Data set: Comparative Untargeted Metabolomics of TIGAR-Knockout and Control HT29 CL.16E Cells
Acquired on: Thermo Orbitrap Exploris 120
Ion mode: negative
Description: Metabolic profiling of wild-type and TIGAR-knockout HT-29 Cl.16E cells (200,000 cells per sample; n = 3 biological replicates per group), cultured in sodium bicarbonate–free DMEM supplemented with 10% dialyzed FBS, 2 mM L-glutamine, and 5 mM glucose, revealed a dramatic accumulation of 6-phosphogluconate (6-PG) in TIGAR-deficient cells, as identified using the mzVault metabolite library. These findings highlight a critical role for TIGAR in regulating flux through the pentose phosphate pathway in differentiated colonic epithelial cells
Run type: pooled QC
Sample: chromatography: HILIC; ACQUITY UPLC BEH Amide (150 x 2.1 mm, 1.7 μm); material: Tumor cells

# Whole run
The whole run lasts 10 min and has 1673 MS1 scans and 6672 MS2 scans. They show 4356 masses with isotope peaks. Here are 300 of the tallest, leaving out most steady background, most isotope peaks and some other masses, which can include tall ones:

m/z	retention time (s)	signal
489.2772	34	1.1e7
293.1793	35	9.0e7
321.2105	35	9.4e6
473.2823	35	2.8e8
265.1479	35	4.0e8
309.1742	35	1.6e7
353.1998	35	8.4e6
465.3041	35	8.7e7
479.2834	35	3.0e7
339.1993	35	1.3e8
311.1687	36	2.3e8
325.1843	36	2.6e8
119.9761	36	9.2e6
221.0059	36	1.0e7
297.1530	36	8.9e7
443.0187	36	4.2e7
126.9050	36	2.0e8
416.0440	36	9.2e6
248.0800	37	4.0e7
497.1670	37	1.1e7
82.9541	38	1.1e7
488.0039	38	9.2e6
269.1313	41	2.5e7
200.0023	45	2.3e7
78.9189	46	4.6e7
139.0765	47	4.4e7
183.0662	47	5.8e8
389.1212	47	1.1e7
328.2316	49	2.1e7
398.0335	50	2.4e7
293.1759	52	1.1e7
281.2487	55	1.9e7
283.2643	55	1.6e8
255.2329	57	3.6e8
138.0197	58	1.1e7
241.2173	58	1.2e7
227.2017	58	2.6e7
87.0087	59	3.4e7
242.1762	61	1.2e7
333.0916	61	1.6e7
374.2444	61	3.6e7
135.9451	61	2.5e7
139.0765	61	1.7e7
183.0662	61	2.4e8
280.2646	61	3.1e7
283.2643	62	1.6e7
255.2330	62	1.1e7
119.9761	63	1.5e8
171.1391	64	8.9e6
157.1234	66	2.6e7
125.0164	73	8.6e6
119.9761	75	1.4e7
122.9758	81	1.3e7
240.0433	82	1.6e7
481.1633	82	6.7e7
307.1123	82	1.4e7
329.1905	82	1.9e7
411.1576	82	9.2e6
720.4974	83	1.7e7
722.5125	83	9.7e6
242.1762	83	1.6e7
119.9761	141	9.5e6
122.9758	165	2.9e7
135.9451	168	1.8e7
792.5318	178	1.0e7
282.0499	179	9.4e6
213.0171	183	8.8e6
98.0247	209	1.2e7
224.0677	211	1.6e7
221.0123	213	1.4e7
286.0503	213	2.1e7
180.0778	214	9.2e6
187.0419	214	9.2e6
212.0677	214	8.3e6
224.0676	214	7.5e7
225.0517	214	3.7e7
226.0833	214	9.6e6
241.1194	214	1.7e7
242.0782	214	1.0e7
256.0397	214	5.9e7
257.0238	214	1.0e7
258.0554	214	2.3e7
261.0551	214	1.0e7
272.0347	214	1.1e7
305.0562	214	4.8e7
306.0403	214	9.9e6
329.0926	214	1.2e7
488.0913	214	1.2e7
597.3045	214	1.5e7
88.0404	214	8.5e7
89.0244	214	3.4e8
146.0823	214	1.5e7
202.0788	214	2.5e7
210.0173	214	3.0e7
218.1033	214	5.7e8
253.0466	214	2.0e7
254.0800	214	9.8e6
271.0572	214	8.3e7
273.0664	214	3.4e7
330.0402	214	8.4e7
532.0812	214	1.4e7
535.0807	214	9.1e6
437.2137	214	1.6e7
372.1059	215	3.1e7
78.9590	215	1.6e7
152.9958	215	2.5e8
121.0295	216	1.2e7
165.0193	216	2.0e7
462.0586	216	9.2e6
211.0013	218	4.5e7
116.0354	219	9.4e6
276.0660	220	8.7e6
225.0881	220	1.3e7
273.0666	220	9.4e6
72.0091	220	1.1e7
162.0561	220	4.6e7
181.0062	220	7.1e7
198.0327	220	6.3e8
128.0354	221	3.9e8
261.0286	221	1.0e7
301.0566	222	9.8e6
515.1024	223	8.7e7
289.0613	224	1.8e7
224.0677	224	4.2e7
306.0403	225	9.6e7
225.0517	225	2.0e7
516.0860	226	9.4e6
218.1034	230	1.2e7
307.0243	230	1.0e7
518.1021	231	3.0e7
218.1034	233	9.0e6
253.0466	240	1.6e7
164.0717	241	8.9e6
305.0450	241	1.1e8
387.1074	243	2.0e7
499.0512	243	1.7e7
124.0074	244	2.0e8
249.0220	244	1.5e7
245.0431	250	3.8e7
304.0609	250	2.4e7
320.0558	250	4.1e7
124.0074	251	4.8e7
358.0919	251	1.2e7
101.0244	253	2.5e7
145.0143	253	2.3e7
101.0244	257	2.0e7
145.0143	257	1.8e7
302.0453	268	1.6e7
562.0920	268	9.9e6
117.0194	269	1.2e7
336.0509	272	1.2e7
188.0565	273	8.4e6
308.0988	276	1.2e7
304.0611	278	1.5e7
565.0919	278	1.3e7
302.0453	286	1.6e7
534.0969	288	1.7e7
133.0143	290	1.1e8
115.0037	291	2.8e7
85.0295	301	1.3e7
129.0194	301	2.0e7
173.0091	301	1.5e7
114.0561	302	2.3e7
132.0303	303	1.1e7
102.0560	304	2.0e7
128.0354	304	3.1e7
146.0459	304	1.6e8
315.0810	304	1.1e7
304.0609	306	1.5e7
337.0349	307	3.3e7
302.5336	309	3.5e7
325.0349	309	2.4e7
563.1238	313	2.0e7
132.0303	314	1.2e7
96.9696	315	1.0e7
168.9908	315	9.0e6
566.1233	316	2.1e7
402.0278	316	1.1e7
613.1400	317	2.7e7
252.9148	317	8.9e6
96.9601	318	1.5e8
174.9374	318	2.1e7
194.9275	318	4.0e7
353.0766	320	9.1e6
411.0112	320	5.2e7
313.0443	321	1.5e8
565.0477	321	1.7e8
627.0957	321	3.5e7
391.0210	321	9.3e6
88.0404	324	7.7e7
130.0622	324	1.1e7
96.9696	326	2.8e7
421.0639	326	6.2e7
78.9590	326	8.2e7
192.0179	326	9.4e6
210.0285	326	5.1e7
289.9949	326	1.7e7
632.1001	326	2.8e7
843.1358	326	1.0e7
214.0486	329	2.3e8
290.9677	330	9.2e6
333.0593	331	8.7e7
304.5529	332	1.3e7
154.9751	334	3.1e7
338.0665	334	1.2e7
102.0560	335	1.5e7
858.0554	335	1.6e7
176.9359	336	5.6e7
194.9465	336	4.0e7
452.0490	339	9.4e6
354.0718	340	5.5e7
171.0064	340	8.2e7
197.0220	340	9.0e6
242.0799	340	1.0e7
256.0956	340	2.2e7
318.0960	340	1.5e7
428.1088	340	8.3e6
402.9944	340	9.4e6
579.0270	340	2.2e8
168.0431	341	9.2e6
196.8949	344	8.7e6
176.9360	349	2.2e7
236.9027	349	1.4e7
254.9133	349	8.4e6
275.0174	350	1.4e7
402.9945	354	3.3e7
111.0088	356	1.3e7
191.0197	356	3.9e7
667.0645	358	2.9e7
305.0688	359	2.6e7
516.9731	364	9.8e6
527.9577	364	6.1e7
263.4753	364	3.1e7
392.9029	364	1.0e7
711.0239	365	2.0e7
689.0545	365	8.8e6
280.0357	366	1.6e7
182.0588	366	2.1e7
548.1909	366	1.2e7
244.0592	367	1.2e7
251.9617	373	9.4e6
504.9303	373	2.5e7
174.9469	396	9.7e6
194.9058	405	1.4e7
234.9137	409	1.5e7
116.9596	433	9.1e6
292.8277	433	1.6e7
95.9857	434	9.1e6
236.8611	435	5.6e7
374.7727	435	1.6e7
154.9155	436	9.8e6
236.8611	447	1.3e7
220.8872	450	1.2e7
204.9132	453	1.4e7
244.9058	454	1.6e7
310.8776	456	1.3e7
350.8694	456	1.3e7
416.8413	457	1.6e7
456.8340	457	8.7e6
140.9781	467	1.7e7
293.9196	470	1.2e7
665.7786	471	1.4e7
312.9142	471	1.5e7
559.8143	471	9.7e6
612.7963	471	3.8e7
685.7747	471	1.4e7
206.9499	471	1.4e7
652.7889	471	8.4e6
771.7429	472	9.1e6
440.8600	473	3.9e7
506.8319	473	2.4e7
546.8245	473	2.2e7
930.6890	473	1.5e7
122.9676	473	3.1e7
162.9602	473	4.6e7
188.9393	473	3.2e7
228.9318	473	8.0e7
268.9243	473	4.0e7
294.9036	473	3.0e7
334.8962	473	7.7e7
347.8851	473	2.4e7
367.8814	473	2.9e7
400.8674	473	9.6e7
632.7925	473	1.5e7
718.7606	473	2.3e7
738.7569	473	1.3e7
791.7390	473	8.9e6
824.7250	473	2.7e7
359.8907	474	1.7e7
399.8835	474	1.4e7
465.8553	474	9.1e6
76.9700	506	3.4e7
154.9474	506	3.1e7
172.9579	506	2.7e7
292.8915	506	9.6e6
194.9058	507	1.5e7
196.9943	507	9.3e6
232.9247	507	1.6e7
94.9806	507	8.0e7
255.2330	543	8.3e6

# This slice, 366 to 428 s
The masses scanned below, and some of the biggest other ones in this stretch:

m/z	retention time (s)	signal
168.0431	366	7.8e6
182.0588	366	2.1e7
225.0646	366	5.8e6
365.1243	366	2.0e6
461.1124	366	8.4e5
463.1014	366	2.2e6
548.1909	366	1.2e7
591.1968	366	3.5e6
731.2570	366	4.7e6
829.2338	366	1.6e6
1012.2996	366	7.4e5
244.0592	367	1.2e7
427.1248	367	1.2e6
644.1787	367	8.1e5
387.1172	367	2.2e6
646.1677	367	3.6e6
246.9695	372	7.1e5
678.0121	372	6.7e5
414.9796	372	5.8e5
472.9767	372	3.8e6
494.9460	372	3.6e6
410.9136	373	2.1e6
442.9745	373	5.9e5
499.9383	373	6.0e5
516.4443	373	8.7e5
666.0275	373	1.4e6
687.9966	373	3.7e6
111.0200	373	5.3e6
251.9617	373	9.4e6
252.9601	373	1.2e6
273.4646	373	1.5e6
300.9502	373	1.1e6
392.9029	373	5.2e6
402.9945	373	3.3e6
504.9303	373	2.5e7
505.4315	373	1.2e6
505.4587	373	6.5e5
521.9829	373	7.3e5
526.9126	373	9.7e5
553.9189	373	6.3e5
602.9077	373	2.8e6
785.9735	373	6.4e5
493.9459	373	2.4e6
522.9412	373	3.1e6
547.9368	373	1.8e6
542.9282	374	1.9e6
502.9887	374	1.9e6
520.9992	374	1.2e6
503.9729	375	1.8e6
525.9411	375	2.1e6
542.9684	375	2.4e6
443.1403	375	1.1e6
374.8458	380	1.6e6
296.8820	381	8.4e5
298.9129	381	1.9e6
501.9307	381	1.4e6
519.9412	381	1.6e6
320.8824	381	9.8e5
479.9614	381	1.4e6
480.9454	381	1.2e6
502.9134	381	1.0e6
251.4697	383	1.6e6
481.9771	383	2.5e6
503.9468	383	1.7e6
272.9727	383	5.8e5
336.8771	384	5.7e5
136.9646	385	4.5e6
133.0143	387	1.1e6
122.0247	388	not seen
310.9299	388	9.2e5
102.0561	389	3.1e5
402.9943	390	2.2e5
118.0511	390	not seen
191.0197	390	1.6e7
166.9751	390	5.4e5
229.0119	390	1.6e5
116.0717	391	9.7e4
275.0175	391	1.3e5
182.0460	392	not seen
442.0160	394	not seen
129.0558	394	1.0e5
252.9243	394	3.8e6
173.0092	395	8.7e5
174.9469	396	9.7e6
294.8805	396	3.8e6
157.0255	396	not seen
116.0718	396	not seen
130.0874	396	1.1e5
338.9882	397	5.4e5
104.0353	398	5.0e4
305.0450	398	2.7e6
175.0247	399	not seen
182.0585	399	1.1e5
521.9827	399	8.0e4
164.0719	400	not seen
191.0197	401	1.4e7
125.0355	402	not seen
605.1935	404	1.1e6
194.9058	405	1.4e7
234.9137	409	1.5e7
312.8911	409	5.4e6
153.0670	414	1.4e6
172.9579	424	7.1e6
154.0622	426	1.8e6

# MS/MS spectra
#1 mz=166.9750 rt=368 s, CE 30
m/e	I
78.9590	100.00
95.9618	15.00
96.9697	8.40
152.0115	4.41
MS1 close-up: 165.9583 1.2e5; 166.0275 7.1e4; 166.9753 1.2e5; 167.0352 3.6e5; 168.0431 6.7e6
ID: Likely formula C3H5O6P ([M-H]-, ion C3H4O6P-). Confidence 0.84. The spectrum may be mixed.
Candidates for C3H5O6P [M-H]-, with the chance of each:
Phosphoenolpyruvate, C=C(OP(=O)(O)O)C(=O)O (0.29)
phosphono 2-oxopropanoate, CC(=O)C(=O)OP(=O)(O)O (0.04)
something else (0.67)
Assigned peaks:
96.9697 H2O4P- (loss of C3H2O2)
78.9590 O3P- (loss of C3H4O3)

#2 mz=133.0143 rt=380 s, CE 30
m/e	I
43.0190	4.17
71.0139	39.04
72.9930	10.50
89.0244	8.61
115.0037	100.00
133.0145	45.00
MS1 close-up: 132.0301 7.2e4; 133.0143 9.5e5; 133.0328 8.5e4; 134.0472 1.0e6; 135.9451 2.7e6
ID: Level 2: Malic acid | C4H6O5 | [M-H]- | O=C(O)CC(O)C(=O)O.
Assigned peaks:
133.0145 precursor
115.0037 C4H3O4- (loss of H2O)
89.0244 C3H5O3- (loss of CO2)
72.9930 C2HO3- (loss of C2H4O2)
71.0139 C3H3O2- (loss of CH2O3)
43.0190 C2H3O- (loss of C2H2O4)

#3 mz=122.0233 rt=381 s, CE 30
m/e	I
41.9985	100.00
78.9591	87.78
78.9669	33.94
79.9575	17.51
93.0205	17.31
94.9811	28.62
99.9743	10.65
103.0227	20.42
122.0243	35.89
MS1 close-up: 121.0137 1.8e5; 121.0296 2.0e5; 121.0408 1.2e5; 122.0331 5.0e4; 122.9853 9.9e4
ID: Best ion formula, uncertain: C6H4NO2-.

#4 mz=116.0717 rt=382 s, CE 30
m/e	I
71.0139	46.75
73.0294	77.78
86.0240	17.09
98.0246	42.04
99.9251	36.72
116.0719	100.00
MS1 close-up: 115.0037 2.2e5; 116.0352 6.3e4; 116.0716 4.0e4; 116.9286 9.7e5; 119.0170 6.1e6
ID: Likely formula C5H11NO2 ([M-H]-, ion C5H10NO2-). Confidence 0.92.
Assigned peaks:
116.0719 precursor
86.0240 C3H4NO2- (loss of C2H6)
73.0294 C3H5O2- (loss of C2H5N)
71.0139 C3H3O2- (loss of C2H7N)

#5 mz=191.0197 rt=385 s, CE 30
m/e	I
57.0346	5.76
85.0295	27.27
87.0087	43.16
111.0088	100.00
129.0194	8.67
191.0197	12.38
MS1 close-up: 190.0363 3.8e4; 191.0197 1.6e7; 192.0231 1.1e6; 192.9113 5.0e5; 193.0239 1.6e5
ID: Level 2: Citric acid | C6H8O7 | [M-H]- | O=C(O)CC(O)(CC(=O)O)C(=O)O.
Assigned peaks:
191.0197 precursor
129.0194 C5H5O4- (loss of CH2O3)
111.0088 C5H3O3- (loss of CH4O4)
87.0087 C3H3O3- (loss of C3H4O4)
85.0295 C4H5O2- (loss of C2H2O5)
57.0346 C3H5O- (loss of C3H2O6)

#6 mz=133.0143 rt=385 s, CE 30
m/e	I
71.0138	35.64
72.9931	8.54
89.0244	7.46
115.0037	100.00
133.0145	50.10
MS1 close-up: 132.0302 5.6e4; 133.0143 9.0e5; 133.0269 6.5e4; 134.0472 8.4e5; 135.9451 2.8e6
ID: Putatively Malic acid (C4H6O5, [M-H]-): OC(=O)CC(O)C(=O)O.
Assigned peaks:
133.0145 precursor
115.0037 C4H3O4- (loss of H2O)
89.0244 C3H5O3- (loss of CO2)
72.9931 C2HO3- (loss of C2H4O2)
71.0138 C3H3O2- (loss of CH2O3)

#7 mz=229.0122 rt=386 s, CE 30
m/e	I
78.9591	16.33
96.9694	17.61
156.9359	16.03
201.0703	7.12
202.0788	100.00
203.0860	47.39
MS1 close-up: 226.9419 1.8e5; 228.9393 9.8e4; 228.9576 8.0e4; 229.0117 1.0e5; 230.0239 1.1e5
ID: The ion is C5H10O8P-. Some main peaks are unassigned, so the spectrum may be mixed. The spectrum may be mixed.

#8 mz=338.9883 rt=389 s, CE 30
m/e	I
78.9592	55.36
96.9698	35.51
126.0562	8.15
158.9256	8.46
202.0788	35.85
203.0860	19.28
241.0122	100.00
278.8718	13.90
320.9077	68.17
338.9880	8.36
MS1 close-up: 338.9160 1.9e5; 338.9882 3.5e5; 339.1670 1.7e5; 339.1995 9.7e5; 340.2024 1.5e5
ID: The ion is C6H13O12P2-. Confidence 0.99.
Assigned peaks:
338.9880 precursor
241.0122 C6H10O8P- (loss of H3PO4)
96.9698 H2O4P-
78.9592 O3P-

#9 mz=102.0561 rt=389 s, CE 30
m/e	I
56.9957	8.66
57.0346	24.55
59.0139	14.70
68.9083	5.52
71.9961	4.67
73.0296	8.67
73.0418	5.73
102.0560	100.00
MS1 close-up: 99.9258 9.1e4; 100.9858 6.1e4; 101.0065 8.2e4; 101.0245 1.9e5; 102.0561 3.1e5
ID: Likely formula C4H9NO2 ([M-H]-, ion C4H8NO2-). Confidence 0.95.
Candidates for C4H9NO2 [M-H]-, with the chance of each:
gamma-Aminobutyric acid, NCCCC(=O)O (0.15)
2-hydroxybutanamide, CCC(O)C(N)=O (0.06)
something else (0.79)
Assigned peaks:
102.0560 precursor
73.0296 C3H5O2- (loss of CH3N)
59.0139 C2H3O2- (loss of C2H5N)
57.0346 C3H5O- (loss of CH3NO)

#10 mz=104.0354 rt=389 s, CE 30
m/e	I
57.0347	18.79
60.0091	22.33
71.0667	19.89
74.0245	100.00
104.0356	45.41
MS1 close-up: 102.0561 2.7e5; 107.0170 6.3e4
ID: Likely formula C3H7NO3 ([M-H]-, ion C3H6NO3-). Confidence 0.99.
Candidates for C3H7NO3 [M-H]-, with the chance of each:
SERINE, NC(CO)C(=O)O (0.43)
something else (0.57)
Assigned peaks:
104.0356 precursor
74.0245 C2H4NO2- (loss of CH2O)
60.0091 CH2NO2- (loss of C2H4O)

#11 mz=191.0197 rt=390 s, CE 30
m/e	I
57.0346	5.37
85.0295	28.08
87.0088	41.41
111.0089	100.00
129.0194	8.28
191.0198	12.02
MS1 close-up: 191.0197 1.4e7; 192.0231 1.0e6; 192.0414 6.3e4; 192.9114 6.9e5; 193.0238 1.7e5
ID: C6H8O7, seen as [M-H]-. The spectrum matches Citric acid, O=C(O)CC(O)(CC(=O)O)C(=O)O (MSI level 2).
Assigned peaks:
191.0198 precursor
129.0194 C5H5O4- (loss of CH2O3)
111.0089 C5H3O3- (loss of CH4O4)
87.0088 C3H3O3- (loss of C3H4O4)
85.0295 C4H5O2- (loss of C2H2O5)
57.0346 C3H5O- (loss of C3H2O6)

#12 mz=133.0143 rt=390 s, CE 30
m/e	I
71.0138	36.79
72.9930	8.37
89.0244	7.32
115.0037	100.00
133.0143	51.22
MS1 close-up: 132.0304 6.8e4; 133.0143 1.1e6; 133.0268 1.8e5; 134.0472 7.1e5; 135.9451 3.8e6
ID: The ion is C4H5O5-. May be an in-source fragment. Confidence 1.00.
Assigned peaks:
133.0143 precursor
115.0037 C4H3O4- (loss of H2O)
89.0244 C3H5O3- (loss of CO2)
72.9930 C2HO3- (loss of C2H4O2)
71.0138 C3H3O2- (loss of CH2O3)

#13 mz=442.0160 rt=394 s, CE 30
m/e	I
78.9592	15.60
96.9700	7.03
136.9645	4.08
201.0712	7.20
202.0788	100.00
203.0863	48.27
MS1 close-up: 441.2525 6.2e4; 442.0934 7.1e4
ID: Reads as copper adduct ion (CuC14H19O12-). Confidence 0.54.

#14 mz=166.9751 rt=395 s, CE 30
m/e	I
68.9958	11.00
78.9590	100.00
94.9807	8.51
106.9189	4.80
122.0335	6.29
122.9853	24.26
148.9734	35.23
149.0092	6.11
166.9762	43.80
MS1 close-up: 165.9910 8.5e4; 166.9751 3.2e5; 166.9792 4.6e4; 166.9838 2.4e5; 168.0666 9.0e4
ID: Likely formula C3H5O6P ([M-H]-, ion C3H4O6P-). Confidence 0.86. The spectrum may be mixed.
Candidates for C3H5O6P [M-H]-, with the chance of each:
Phosphoenolpyruvate, C=C(OP(=O)(O)O)C(=O)O (0.10)
O=C1OP(=O)(O)OCC1O (in silico) (0.05)
O=P12OC(CO)C(O)(O1)O2 (0.04)
something else (0.81)
Assigned peaks:
166.9762 precursor
122.9853 C2H4O4P- (loss of CO2)
78.9590 O3P- (loss of C3H4O3)

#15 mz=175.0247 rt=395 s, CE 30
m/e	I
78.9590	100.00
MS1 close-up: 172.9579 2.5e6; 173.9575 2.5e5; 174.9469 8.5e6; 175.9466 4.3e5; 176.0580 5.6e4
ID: Best ion formula, uncertain: C6H7O6-. Some main peaks are unassigned, so the spectrum may be mixed.

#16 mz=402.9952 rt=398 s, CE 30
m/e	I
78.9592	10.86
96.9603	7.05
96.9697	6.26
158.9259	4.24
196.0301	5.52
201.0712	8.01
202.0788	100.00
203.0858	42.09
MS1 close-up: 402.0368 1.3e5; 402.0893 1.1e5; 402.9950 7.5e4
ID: The ion is C9H13N2O12P2-. Some main peaks are unassigned, so the spectrum may be mixed.

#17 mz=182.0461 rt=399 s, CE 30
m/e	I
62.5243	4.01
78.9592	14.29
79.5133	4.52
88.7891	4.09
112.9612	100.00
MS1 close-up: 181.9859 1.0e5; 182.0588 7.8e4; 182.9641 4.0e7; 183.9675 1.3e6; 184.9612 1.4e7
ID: Best ion formula, uncertain: C8H8NO4-. Another ion of the same compound would help confirm this. Some main peaks are unassigned, so the spectrum may be mixed.

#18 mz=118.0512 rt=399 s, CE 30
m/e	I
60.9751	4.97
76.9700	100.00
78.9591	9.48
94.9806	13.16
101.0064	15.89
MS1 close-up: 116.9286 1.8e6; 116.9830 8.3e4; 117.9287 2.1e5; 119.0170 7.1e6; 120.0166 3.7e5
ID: Best ion formula, uncertain: C4H8NO3-. Some main peaks are unassigned, so the spectrum may be mixed.

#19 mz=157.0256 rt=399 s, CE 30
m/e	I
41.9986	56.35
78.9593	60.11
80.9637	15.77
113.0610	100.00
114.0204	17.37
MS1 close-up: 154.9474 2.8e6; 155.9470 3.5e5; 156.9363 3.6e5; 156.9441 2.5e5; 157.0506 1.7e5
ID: Best ion formula, uncertain: C5H5N2O4-.

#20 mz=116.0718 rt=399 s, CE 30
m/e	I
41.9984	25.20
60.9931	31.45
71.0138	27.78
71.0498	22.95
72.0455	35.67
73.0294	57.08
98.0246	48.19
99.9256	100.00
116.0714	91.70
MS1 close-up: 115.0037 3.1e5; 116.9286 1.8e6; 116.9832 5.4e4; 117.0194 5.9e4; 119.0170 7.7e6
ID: Likely formula C5H11NO2 ([M-H]-, ion C5H10NO2-).

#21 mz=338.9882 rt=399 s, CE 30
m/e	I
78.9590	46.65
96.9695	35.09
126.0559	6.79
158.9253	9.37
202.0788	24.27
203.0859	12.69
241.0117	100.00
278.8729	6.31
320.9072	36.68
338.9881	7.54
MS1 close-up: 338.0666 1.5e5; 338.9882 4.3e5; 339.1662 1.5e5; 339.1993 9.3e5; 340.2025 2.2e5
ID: The ion is C6H13O12P2-. A better scan would help confirm this. Confidence 0.94. The spectrum may be mixed.
Assigned peaks:
338.9881 precursor
241.0117 C6H10O8P- (loss of H3PO4)
96.9695 H2O4P-
78.9590 O3P-

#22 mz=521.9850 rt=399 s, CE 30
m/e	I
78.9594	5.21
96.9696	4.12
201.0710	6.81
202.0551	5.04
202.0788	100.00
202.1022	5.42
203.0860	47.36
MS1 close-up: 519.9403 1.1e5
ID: The ion is C10H15N5O14P3-.

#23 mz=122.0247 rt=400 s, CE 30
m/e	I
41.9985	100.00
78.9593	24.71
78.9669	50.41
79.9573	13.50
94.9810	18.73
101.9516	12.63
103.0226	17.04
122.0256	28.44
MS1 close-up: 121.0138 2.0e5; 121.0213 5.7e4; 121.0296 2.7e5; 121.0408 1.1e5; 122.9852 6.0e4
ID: Likely formula C6H5NO2 ([M-H]-, ion C6H4NO2-).

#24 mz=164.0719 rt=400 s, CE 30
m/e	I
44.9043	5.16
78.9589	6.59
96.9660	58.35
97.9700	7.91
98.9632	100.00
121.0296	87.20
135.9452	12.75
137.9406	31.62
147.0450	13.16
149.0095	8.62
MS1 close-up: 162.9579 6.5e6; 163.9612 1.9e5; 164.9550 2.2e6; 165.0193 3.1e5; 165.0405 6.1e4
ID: The ion is C9H10NO2-.

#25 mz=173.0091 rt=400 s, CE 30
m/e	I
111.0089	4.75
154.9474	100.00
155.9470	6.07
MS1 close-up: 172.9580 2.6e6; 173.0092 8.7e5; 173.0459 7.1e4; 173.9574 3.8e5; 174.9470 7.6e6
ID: The ion is C6H5O6-. Another ion of the same compound would help confirm this. Some main peaks are unassigned, so the spectrum may be mixed. The spectrum may be mixed.

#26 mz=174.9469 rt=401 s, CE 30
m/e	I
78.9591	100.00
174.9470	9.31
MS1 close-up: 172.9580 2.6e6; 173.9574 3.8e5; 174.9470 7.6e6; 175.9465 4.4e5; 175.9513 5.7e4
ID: Reads as inorganic or metal-containing ion. A better scan would help confirm this. Confidence 0.78.

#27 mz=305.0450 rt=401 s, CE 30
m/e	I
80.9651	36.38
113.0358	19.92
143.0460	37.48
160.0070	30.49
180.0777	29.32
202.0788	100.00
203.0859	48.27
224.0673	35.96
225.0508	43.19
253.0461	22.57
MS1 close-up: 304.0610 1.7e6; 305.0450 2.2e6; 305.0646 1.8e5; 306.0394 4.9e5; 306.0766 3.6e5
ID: By mass alone: 143.0460 C5H7N2O3-, 113.0358 C4H5N2O2-. Formula: undetermined. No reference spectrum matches.

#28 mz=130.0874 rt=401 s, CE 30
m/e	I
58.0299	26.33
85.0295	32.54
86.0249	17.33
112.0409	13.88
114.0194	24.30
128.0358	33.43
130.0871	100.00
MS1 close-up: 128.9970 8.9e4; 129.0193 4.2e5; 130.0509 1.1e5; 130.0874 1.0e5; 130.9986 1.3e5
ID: The ion is C6H12NO2-. Confidence 0.98. The spectrum may be mixed.
Assigned peaks:
130.0871 precursor
86.0249 C3H4NO2- (loss of C3H8)
85.0295 C4H5O2- (loss of C2H7N)
58.0299 C2H4NO- (loss of C4H8O)

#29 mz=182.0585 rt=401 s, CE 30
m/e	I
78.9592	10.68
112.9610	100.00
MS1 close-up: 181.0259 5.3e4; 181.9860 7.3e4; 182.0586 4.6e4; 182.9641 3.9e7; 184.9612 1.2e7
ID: The ion is C5H13NO4P-. A better scan would help confirm this. Some main peaks are unassigned, so the spectrum may be mixed. The spectrum may be mixed.

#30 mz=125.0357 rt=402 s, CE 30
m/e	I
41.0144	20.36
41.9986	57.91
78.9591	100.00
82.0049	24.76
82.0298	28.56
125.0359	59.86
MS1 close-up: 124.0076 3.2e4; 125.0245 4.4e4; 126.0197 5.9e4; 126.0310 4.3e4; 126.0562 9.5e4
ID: The ion is C5H5N2O2-.

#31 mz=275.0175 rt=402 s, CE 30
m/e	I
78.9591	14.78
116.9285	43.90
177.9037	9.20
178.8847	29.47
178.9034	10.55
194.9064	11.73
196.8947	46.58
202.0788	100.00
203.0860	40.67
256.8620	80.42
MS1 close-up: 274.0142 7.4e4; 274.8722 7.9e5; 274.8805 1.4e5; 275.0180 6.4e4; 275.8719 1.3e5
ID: The ion is C6H12O10P-. Some main peaks are unassigned, so the spectrum may be mixed. The spectrum may be mixed.

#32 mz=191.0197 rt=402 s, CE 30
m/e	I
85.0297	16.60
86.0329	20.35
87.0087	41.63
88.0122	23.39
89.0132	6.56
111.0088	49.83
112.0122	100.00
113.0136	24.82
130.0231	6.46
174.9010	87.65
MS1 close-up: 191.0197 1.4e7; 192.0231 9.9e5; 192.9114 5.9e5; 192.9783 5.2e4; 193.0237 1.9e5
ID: The ion is C6H7O7-. Some main peaks are unassigned, so the spectrum may be mixed.

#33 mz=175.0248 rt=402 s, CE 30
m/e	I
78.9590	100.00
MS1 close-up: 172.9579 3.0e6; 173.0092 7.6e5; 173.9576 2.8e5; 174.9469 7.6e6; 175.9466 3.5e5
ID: Best ion formula, uncertain: C6H7O6-. Some main peaks are unassigned, so the spectrum may be mixed.

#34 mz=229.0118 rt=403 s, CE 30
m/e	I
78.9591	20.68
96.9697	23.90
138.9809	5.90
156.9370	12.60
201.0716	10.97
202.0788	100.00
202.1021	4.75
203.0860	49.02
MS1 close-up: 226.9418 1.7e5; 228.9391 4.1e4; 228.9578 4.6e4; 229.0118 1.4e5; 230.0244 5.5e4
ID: The ion is C5H10O8P-. Some main peaks are unassigned, so the spectrum may be mixed.

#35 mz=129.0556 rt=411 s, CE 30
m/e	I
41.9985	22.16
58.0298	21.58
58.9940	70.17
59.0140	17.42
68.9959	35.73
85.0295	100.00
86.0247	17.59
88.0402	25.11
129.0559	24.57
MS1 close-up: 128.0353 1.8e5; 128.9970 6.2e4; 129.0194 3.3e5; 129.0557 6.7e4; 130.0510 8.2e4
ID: The ion is C6H9O3-. The spectrum may be mixed.

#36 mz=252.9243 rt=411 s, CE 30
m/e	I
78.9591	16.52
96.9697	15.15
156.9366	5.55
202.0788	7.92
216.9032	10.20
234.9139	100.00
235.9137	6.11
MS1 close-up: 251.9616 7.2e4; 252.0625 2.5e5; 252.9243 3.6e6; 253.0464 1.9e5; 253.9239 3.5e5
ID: Reads as inorganic or metal-containing ion. Confidence 0.80.

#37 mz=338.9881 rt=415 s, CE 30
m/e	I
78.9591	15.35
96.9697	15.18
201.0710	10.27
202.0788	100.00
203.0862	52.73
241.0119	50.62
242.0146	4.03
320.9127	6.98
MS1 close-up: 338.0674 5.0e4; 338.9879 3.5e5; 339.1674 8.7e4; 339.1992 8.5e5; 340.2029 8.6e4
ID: Best ion formula, uncertain: C6H13O12P2-. The spectrum may be mixed.

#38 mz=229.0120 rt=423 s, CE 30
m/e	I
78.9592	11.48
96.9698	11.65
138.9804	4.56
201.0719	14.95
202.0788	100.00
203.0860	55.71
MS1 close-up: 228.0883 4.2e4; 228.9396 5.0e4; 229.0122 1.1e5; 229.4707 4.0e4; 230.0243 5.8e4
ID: The ion is C5H10O8P-. Some main peaks are unassigned, so the spectrum may be mixed. The spectrum may be mixed.

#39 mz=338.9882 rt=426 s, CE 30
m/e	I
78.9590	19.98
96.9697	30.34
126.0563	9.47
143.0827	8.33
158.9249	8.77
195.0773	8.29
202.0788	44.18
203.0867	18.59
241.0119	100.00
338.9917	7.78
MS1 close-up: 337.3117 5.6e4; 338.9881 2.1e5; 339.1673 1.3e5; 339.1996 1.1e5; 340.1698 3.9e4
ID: Best ion formula, uncertain: C6H13O12P2-. The call may need more than this one scan. Confidence 0.63. The spectrum may be mixed.
Assigned peaks:
338.9917 precursor
241.0119 C6H10O8P- (loss of H3PO4)
96.9697 H2O4P-
78.9590 O3P-

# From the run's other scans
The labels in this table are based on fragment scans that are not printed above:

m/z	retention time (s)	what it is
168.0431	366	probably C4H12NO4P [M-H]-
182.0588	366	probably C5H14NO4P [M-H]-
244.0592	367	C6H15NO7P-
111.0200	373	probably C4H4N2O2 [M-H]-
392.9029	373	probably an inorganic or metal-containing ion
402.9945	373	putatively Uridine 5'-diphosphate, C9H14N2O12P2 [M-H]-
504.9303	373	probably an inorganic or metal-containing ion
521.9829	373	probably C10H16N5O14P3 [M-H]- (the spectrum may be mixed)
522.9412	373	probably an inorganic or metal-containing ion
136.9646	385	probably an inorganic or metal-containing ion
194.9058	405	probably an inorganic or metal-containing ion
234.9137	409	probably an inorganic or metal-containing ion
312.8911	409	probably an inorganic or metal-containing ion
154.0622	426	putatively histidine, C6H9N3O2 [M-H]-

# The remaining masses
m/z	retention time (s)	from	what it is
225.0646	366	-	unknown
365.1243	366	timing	probably [2M-H]- of the molecule that gives 182.0588 (C5H14NO4P)
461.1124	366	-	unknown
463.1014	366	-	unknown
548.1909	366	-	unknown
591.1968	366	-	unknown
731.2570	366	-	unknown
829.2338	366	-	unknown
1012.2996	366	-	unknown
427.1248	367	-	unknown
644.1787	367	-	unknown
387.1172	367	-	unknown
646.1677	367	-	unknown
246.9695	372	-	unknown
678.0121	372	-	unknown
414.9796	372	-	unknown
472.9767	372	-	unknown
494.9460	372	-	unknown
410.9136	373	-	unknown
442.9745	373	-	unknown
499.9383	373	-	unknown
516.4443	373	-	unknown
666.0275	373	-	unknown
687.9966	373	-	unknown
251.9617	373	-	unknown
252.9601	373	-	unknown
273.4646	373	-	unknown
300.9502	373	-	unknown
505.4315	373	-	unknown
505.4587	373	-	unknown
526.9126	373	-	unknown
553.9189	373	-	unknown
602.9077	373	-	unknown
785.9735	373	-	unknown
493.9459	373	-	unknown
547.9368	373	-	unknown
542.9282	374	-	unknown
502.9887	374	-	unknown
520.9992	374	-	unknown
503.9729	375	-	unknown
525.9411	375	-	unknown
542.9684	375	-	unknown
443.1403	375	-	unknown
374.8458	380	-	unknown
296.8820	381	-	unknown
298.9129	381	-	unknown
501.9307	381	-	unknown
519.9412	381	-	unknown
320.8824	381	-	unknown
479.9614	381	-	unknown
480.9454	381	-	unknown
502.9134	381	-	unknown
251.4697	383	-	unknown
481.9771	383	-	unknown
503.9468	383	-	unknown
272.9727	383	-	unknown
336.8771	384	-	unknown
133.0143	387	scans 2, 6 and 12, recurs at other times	putatively Malic acid, C4H6O5 [M-H]- (perhaps background, or a peak's tail)
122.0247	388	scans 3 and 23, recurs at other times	probably C6H5NO2 [M-H]- (not in the survey scan, so doubtful) (perhaps background, or a peak's tail)
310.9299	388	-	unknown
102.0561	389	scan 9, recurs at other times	probably C4H9NO2 [M-H]- (perhaps background, or a peak's tail)
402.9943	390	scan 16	probably C9H13N2O12P2- (the spectrum may be mixed)
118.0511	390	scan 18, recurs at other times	tentatively C4H8NO3- (the spectrum may be mixed) (not in the survey scan, so doubtful) (perhaps background, or a peak's tail)
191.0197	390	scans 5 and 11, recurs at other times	putatively Citric acid, C6H8O7 [M-H]- (perhaps background, or a peak's tail)
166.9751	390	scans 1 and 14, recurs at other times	probably C3H5O6P [M-H]- (the spectrum may be mixed) (perhaps background, or a peak's tail)
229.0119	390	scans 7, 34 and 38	probably C5H10O8P- (the spectrum may be mixed)
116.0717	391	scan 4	probably C5H11NO2 [M-H]-
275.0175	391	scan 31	probably C6H12O10P- (the spectrum may be mixed)
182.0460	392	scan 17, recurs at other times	tentatively C8H8NO4- (the spectrum may be mixed) (not in the survey scan, so doubtful) (perhaps background, or a peak's tail)
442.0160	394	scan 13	probably a copper adduct ion (not in the survey scan, so doubtful)
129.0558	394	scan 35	probably C6H9O3- (the spectrum may be mixed)
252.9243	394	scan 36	probably an inorganic or metal-containing ion
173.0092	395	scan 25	probably C6H5O6- (the spectrum may be mixed)
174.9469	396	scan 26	probably an inorganic or metal-containing ion
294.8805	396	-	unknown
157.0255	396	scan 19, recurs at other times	tentatively C5H5N2O4- (not in the survey scan, so doubtful) (perhaps background, or a peak's tail)
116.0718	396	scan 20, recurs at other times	probably C5H11NO2 [M-H]- (not in the survey scan, so doubtful) (perhaps background, or a peak's tail)
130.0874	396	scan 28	C6H12NO2- (the spectrum may be mixed)
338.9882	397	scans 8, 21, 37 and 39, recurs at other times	C6H13O12P2- (perhaps background, or a peak's tail)
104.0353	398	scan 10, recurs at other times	probably C3H7NO3 [M-H]- (perhaps background, or a peak's tail)
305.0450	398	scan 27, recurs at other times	unknown (perhaps background, or a peak's tail)
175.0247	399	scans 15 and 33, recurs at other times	tentatively C6H7O6- (the spectrum may be mixed) (not in the survey scan, so doubtful) (perhaps background, or a peak's tail)
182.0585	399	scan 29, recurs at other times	probably C5H13NO4P- (the spectrum may be mixed) (perhaps background, or a peak's tail)
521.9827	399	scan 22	probably C10H15N5O14P3-
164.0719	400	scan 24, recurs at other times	probably C9H10NO2- (not in the survey scan, so doubtful) (perhaps background, or a peak's tail)
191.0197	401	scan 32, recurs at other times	probably C6H7O7- (the spectrum may be mixed) (perhaps background, or a peak's tail)
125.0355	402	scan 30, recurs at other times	probably C5H5N2O2- (not in the survey scan, so doubtful) (perhaps background, or a peak's tail)
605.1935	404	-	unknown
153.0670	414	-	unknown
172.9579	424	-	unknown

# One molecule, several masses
- At 366 s, 2 masses probably come from one molecule, C5H14NO4P: 182.0588 [M-H]- and 365.1243 [2M-H]-.